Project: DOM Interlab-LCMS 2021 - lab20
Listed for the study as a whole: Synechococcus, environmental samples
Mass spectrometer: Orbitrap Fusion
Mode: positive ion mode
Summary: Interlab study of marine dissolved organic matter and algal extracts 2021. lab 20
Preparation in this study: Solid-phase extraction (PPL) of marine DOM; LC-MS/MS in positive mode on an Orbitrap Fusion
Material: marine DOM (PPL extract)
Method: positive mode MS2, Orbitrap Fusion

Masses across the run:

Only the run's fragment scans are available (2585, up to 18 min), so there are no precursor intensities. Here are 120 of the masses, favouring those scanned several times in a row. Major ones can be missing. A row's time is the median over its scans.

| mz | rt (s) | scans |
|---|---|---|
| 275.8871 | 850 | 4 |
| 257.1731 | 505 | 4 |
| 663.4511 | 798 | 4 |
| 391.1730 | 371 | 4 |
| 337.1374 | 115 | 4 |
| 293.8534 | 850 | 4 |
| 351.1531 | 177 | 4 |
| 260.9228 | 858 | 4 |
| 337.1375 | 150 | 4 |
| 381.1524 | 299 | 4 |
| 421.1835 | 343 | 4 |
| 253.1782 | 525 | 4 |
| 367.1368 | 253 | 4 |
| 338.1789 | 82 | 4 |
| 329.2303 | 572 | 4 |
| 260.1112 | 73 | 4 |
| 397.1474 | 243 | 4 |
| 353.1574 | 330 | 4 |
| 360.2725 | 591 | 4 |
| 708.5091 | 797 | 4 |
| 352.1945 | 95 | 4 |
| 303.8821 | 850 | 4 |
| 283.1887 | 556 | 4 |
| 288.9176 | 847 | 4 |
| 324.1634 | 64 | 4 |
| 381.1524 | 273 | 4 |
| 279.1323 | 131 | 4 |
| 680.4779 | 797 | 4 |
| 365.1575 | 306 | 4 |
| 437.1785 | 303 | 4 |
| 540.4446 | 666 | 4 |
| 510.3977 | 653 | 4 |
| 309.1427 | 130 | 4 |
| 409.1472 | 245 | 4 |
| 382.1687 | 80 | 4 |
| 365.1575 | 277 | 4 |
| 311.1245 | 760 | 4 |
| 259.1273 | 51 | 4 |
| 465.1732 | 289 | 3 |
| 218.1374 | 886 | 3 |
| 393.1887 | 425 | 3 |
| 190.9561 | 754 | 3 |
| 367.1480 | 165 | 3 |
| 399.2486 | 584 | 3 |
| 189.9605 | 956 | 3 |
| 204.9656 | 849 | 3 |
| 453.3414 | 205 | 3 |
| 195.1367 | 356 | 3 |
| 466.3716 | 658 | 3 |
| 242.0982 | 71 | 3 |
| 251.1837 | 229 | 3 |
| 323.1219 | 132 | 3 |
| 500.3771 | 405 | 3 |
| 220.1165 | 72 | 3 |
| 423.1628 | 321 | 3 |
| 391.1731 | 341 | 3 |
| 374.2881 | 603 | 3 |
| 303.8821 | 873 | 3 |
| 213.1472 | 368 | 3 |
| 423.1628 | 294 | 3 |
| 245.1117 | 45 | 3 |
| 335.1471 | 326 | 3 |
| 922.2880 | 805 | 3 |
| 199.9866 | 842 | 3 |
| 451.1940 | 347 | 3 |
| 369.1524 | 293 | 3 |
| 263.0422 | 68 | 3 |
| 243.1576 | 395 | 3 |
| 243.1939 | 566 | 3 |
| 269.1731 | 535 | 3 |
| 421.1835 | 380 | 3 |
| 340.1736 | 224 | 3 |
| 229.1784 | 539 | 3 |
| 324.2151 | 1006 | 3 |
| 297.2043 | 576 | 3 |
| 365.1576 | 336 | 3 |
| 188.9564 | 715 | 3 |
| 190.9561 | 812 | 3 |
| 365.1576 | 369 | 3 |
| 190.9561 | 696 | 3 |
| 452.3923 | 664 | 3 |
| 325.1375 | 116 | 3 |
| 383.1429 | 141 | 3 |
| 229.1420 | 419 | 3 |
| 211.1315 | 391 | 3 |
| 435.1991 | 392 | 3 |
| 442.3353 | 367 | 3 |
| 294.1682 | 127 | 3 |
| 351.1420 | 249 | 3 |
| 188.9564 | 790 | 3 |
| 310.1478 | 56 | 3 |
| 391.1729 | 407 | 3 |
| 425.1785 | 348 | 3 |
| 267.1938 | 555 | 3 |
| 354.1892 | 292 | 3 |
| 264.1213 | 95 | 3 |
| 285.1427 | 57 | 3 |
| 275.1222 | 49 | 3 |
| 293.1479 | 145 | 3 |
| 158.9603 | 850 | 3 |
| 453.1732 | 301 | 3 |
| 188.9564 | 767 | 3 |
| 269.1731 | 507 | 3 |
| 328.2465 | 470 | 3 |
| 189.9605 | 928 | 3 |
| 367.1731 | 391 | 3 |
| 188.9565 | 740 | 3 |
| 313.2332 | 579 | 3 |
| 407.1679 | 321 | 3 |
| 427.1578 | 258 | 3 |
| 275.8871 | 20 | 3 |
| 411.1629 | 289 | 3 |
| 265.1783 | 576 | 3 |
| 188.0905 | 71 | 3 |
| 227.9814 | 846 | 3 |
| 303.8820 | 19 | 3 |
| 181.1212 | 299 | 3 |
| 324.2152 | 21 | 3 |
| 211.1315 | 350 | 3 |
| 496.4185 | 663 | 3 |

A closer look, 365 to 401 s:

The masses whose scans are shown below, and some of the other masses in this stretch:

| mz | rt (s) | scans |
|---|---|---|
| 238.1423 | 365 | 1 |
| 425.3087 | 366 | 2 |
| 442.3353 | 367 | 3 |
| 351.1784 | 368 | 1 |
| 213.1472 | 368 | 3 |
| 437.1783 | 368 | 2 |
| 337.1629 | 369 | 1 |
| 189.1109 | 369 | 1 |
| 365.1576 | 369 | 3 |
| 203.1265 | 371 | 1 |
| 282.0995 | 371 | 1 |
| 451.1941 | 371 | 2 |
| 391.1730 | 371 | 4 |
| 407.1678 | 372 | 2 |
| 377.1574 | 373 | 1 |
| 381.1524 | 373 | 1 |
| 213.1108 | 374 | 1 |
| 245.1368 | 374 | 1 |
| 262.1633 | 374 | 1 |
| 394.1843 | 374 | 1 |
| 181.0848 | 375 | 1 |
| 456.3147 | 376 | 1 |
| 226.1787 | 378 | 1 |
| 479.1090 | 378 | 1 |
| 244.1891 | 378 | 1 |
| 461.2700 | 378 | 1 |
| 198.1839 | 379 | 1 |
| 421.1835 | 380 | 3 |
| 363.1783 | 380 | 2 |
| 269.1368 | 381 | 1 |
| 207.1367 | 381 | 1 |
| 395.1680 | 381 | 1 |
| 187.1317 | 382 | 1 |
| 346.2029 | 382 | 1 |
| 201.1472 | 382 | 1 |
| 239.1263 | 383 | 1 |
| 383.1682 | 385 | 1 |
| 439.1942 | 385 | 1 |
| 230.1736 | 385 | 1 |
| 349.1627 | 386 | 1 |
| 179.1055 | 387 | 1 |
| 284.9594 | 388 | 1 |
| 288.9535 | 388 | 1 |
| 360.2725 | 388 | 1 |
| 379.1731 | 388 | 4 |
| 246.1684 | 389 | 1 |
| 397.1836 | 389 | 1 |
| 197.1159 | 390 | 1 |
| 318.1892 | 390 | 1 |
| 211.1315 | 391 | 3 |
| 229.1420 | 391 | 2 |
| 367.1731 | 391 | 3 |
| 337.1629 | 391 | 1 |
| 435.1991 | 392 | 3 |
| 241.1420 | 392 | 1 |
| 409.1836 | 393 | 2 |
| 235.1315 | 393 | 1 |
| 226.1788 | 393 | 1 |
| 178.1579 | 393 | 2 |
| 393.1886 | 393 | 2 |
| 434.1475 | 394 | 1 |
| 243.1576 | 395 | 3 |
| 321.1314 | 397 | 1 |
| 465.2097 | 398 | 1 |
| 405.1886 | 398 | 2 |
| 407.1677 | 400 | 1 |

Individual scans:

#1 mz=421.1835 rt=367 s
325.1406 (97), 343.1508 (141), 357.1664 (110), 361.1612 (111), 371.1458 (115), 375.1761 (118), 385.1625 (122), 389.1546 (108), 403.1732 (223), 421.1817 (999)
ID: The ion is C22H29O8+. Estimated probability 1.00.

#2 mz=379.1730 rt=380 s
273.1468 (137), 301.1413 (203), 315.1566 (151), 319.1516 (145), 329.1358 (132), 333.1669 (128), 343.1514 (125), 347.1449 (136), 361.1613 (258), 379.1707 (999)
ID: Ion C20H27O7+, likely [M+H]+ of C20H26O7; structure open. Estimated probability 0.96.

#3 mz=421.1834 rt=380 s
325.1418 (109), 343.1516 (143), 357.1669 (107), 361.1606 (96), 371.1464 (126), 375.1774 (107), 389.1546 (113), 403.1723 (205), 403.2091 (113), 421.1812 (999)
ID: Ion C22H29O8+, likely [M+H]+ of C22H28O8; structure open. Estimated probability 0.89.

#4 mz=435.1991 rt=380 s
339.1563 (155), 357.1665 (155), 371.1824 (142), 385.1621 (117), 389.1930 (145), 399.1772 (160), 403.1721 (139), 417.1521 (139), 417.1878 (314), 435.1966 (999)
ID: Ion C23H31O8+, likely [M+H]+ of C23H30O8; structure open. Estimated probability 0.76.

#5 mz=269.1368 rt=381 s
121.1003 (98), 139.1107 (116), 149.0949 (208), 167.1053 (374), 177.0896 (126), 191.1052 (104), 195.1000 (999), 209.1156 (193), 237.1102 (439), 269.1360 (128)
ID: Ion C14H21O5+, likely [M+H]+ of C14H20O5; structure open. Estimated probability 0.95.

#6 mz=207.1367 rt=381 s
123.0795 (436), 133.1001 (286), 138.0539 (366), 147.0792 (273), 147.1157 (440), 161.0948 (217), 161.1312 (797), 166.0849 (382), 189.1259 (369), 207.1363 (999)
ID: The ion is C13H19O2+. Estimated probability 1.00.

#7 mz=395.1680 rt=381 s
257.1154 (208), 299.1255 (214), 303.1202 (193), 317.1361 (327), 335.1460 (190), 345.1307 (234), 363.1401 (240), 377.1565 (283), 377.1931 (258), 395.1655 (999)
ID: Ion C20H27O8+, likely [M+H]+ of C20H26O8; structure open. Estimated probability 0.96.

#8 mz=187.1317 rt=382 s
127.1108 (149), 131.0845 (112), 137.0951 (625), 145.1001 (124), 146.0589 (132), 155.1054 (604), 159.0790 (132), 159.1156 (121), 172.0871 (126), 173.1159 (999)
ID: Ion C10H19O3+, likely [M+H]+ of C10H18O3; structure open. Estimated probability 0.96.

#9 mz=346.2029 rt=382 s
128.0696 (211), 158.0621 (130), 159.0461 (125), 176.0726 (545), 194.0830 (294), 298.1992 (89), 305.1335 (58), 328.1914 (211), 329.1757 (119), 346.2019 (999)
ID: Precursor loses NH3 to 329.1757, H2O to 328.1914, CH4S to 298.1992. Best ion formula, uncertain: C17H32NO4S+. Estimated probability 0.87.

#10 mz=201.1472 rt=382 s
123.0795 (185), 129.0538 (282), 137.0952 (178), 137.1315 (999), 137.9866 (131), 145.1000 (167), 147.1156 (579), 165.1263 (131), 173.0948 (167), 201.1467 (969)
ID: Ion C11H21O3+, likely [M+H]+ of C11H20O3; structure open. Estimated probability 0.94.

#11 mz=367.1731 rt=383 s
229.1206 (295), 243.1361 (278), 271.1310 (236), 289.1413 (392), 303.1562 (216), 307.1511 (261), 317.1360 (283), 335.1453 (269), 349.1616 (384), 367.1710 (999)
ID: The ion is C19H27O7+. Estimated probability 1.00.

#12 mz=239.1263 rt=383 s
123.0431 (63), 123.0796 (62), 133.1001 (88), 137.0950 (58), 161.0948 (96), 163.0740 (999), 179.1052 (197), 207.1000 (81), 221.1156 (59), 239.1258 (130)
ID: Ion C13H19O4+, likely [M+H]+ of C13H18O4; structure open. Estimated probability 0.83.

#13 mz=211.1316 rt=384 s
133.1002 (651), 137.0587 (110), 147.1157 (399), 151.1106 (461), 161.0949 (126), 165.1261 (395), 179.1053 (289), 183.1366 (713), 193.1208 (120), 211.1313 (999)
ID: The ion is C12H19O3+. Estimated probability 1.00.

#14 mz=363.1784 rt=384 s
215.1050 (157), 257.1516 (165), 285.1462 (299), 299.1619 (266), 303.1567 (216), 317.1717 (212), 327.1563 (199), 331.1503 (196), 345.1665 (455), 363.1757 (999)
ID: Ion C20H27O6+, likely [M+H]+ of C20H26O6; structure open. Estimated probability 0.91.

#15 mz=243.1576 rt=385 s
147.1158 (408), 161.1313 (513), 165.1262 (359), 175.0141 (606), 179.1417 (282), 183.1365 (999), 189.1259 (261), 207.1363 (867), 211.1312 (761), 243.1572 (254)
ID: Ion C13H23O4+, likely [M+H]+ of C13H22O4; structure open. Estimated probability 0.86.

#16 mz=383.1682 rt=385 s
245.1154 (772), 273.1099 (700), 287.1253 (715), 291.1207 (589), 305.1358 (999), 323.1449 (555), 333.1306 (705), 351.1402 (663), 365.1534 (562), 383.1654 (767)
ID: Ion C19H27O8+, likely [M+H]+ of C19H26O8; structure open. Estimated probability 0.95.

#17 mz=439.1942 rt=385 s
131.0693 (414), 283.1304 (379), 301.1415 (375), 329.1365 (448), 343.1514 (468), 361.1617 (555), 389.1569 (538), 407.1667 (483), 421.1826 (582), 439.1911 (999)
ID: Ion C22H31O9+, likely [M+H]+ of C22H30O9; structure open. Estimated probability 0.81.

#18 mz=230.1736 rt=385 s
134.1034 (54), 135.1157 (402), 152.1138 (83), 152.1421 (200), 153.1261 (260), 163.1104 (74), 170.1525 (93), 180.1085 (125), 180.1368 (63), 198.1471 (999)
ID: Ion C12H24NO3+, likely [M+H]+ of C12H23NO3; structure open. Estimated probability 0.96.

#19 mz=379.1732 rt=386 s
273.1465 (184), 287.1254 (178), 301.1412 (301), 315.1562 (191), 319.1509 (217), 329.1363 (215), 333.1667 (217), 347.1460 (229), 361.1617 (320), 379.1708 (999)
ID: The ion is C20H27O7+. Estimated probability 0.99.

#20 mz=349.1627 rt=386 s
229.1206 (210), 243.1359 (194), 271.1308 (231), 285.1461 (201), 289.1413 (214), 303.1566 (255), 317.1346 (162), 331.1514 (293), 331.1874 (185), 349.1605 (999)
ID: The ion is C19H25O6+. Estimated probability 1.00.

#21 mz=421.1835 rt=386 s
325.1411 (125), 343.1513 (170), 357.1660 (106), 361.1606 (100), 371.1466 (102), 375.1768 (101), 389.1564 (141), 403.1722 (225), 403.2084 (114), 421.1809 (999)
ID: The ion is C22H29O8+. Estimated probability 1.00.

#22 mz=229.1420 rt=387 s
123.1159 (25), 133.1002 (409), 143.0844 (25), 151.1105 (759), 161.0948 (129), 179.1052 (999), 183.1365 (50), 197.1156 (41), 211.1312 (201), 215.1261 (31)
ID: Ion C12H21O4+, likely [M+H]+ of C12H20O4; structure open. Estimated probability 0.98.

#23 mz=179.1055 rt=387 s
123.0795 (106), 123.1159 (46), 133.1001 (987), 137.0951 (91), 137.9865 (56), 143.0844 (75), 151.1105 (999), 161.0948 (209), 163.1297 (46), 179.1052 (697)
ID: The ion is C11H15O2+. Estimated probability 1.00.

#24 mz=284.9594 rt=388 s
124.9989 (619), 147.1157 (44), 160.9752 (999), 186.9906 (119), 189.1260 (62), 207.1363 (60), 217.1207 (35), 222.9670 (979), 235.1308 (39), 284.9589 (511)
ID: [M+H]+ of C6H12Cl3O4P: Tris(2-chloroethyl) phosphate, O=P(OCCCl)(OCCCl)OCCCl. Estimated probability 0.93. Likely class: Organic phosphoric acids and derivatives.
Possible structures for C6H12Cl3O4P [M+H]+ (probability): Tris(2-chloroethyl) phosphate, O=P(OCCCl)(OCCCl)OCCCl: 93%; something else: 7%

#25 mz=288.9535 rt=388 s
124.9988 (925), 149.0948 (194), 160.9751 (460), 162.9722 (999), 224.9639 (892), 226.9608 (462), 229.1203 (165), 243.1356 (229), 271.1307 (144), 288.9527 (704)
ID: Unassigned.

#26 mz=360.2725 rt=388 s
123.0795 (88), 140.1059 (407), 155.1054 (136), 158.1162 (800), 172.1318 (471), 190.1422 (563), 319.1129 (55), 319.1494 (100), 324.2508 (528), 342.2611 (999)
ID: Ion C19H38NO5+, likely [M+H]+ of C19H37NO5; structure open. Estimated probability 0.95.

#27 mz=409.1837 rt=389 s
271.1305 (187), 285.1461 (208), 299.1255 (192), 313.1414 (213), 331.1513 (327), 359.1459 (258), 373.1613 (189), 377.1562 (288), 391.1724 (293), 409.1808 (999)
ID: Ion C21H29O8+, likely [M+H]+ of C21H28O8; structure open. Estimated probability 0.93.

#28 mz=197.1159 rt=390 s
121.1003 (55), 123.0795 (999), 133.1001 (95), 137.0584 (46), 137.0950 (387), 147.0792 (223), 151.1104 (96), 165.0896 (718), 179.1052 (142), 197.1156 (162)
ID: The ion is C11H17O3+. Estimated probability 1.00.

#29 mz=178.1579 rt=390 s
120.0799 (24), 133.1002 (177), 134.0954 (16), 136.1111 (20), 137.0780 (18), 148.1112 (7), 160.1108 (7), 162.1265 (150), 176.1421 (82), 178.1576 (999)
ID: Ion C12H20N+, likely [M+H]+ of C12H19N; structure open. Estimated probability 0.98.
Possible structures for C12H19N [M+H]+ (probability): 2,6-Diisopropylaniline, CC(C)c1cccc(C(C)C)c1N: 31%; something else: 69%

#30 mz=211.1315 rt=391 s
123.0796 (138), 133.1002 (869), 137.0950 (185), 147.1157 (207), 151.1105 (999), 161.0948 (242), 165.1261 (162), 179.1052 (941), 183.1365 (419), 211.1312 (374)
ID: Appears at about the same time as scan 22, and together they fit one molecule, C12H20O4, as [M+H]+ there and [M+H-H2O]+ here. The ion is then C12H19O3+.

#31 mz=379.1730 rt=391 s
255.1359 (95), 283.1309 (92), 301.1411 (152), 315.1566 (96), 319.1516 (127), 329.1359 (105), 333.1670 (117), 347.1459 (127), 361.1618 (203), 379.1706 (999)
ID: The ion is C20H27O7+. Estimated probability 1.00.

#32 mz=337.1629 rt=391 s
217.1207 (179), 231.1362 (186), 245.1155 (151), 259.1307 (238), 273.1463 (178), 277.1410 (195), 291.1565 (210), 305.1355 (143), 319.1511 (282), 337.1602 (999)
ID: The ion is C18H25O6+. Estimated probability 1.00.

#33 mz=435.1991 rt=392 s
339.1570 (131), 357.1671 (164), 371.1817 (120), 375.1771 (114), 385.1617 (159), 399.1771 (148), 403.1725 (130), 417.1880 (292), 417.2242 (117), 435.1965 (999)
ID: Ion C23H31O8+, likely [M+H]+ of C23H30O8; structure open. Estimated probability 0.87.

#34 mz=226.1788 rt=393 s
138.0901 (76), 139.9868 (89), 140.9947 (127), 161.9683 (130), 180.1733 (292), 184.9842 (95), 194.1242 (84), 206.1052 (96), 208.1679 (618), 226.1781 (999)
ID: The ion is C13H24NO2+. Estimated probability 0.98.

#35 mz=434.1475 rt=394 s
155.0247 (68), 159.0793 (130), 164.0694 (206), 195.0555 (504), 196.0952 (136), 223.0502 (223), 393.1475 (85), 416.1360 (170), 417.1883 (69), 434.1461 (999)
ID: Precursor loses H2O to 416.1360.

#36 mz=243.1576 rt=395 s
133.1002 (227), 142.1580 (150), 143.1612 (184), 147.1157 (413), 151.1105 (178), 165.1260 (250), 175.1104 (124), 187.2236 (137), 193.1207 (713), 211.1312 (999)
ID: Ion C13H23O4+, likely [M+H]+ of C13H22O4; structure open. Estimated probability 0.95.

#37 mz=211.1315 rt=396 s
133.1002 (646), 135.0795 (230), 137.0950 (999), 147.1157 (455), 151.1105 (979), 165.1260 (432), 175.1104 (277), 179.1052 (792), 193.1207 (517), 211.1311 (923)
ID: Elutes with scan 22, and the two masses fit one molecule, C12H20O4, as [M+H]+ there and [M+H-H2O]+ here. So this ion is probably C12H19O3+.

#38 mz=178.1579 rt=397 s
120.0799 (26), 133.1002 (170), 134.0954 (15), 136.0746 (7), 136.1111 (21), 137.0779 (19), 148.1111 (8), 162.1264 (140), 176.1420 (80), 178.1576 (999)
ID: Ion C12H20N+, likely [M+H]+ of C12H19N; structure open. Estimated probability 0.98.
Possible structures for C12H19N [M+H]+ (probability): 2,6-Diisopropylaniline, CC(C)c1cccc(C(C)C)c1N: 31%; something else: 69%

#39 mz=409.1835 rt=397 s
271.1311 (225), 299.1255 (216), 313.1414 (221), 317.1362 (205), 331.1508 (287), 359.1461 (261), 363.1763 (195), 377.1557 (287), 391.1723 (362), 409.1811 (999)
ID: Ion C21H29O8+, likely [M+H]+ of C21H28O8; structure open. Estimated probability 0.93.

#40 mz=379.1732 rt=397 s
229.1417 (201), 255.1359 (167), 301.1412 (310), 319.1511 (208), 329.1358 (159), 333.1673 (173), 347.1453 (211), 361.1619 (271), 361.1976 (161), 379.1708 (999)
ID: Ion C20H27O7+, likely [M+H]+ of C20H26O7; structure open. Estimated probability 0.86.

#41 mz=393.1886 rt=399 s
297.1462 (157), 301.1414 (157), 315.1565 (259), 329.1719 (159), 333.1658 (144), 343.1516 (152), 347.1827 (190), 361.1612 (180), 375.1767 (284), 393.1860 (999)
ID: Ion C21H29O7+, likely [M+H]+ of C21H28O7; structure open. Estimated probability 0.78.

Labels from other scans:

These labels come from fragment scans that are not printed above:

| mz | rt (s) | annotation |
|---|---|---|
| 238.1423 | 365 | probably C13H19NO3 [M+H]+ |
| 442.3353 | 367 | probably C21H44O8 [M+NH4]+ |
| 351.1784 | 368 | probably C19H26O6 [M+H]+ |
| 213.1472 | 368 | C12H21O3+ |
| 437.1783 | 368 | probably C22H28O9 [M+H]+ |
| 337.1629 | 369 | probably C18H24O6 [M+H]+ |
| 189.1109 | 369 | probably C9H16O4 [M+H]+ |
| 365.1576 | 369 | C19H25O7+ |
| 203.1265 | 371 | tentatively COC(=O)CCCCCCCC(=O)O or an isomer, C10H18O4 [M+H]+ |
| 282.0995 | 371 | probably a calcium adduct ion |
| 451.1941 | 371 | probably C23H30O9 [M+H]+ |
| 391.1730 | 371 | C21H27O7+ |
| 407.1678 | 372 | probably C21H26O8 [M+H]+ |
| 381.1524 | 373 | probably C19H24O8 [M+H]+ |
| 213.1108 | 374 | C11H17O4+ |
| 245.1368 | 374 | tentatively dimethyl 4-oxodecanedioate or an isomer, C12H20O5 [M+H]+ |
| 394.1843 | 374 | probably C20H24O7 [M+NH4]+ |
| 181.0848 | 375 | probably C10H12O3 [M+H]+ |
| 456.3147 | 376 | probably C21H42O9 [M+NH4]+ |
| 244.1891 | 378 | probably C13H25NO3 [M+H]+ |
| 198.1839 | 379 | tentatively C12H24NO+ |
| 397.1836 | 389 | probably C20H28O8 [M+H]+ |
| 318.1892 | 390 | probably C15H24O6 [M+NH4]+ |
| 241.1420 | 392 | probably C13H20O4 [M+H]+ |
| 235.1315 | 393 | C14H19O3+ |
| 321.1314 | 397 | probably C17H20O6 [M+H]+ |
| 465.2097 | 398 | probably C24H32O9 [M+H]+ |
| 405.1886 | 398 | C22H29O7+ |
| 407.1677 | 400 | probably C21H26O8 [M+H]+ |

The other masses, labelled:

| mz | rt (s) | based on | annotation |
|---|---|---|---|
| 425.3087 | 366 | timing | probably [M+H]+ of the molecule that gives 442.3353 (C21H44O8) |
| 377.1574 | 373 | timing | probably [M+H]+ of the molecule that gives 394.1843 (C20H24O7) |
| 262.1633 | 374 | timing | probably [M+NH4]+ of the molecule that gives 245.1368 (tentatively dimethyl 4-oxodecanedioate or an isomer) |
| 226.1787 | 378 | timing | probably [M+H-H2O]+ of the molecule that gives 244.1891 (C13H25NO3) |
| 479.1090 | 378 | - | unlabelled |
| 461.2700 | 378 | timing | probably [M+Na]+ of the molecule that gives 456.3147 (C21H42O9) |
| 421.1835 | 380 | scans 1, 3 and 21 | probably C22H28O8 [M+H]+ |
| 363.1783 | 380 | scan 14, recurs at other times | probably C20H26O6 [M+H]+ (perhaps background, or a peak's tail) |
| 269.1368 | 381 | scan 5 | probably C14H20O5 [M+H]+ |
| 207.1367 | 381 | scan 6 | C13H19O2+ |
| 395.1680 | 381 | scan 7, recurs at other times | probably C20H26O8 [M+H]+ (perhaps background, or a peak's tail) |
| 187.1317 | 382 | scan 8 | probably C10H18O3 [M+H]+ |
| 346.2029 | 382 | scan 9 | tentatively C17H32NO4S+ |
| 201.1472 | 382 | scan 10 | probably C11H20O3 [M+H]+ |
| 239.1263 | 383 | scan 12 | probably C13H18O4 [M+H]+ |
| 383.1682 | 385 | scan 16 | probably C19H26O8 [M+H]+ |
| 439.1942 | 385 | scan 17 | probably C22H30O9 [M+H]+ |
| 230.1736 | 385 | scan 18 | probably C12H23NO3 [M+H]+ |
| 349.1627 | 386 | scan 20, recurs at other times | C19H25O6+ (perhaps background, or a peak's tail) |
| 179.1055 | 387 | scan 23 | C11H15O2+ |
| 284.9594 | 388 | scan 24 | Tris(2-chloroethyl) phosphate, C6H12Cl3O4P [M+H]+, usually a lab contaminant |
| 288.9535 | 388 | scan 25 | unlabelled |
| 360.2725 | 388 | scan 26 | probably C19H37NO5 [M+H]+ |
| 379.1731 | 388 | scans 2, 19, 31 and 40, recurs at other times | probably C20H26O7 [M+H]+ (perhaps background, or a peak's tail) |
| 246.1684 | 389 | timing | probably [M+NH4]+ of the molecule that gives 229.1420 (C12H20O4) |
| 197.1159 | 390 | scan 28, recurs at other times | C11H17O3+ (perhaps background, or a peak's tail) |
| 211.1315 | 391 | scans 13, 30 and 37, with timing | probably [M+H-H2O]+ of the molecule that gives 229.1420 (C12H20O4) |
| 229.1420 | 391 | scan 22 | probably C12H20O4 [M+H]+ |
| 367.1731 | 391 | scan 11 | C19H27O7+ |
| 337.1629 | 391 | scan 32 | C18H25O6+ |
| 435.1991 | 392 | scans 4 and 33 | probably C23H30O8 [M+H]+ |
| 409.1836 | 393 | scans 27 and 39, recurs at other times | probably C21H28O8 [M+H]+ (perhaps background, or a peak's tail) |
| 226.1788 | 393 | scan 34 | C13H24NO2+ |
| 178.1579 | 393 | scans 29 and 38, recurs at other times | probably C12H19N [M+H]+ (perhaps background, or a peak's tail) |
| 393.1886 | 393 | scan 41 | probably C21H28O7 [M+H]+ |
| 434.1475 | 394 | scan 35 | unlabelled |
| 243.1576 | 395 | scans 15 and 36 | probably C13H22O4 [M+H]+ |

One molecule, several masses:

- At 367 s, 2 masses probably come from one molecule, C21H44O8: 442.3353 [M+NH4]+ and 425.3087 [M+H]+.
- At 374 s, 2 masses probably come from one molecule, tentatively dimethyl 4-oxodecanedioate or an isomer (C12H20O5): 245.1368 [M+H]+ and 262.1633 [M+NH4]+.
- At 374 s, 2 masses probably come from one molecule, C20H24O7: 394.1843 [M+NH4]+ and 377.1574 [M+H]+.
- At 376 s, 2 masses probably come from one molecule, C21H42O9: 456.3147 [M+NH4]+ and 461.2700 [M+Na]+.
- At 378 s, 2 masses probably come from one molecule, C13H25NO3: 244.1891 [M+H]+ and 226.1787 [M+H-H2O]+.
- At 391 s, 3 masses probably come from one molecule, C12H20O4: 229.1420 [M+H]+, 246.1684 [M+NH4]+ and 211.1315 [M+H-H2O]+.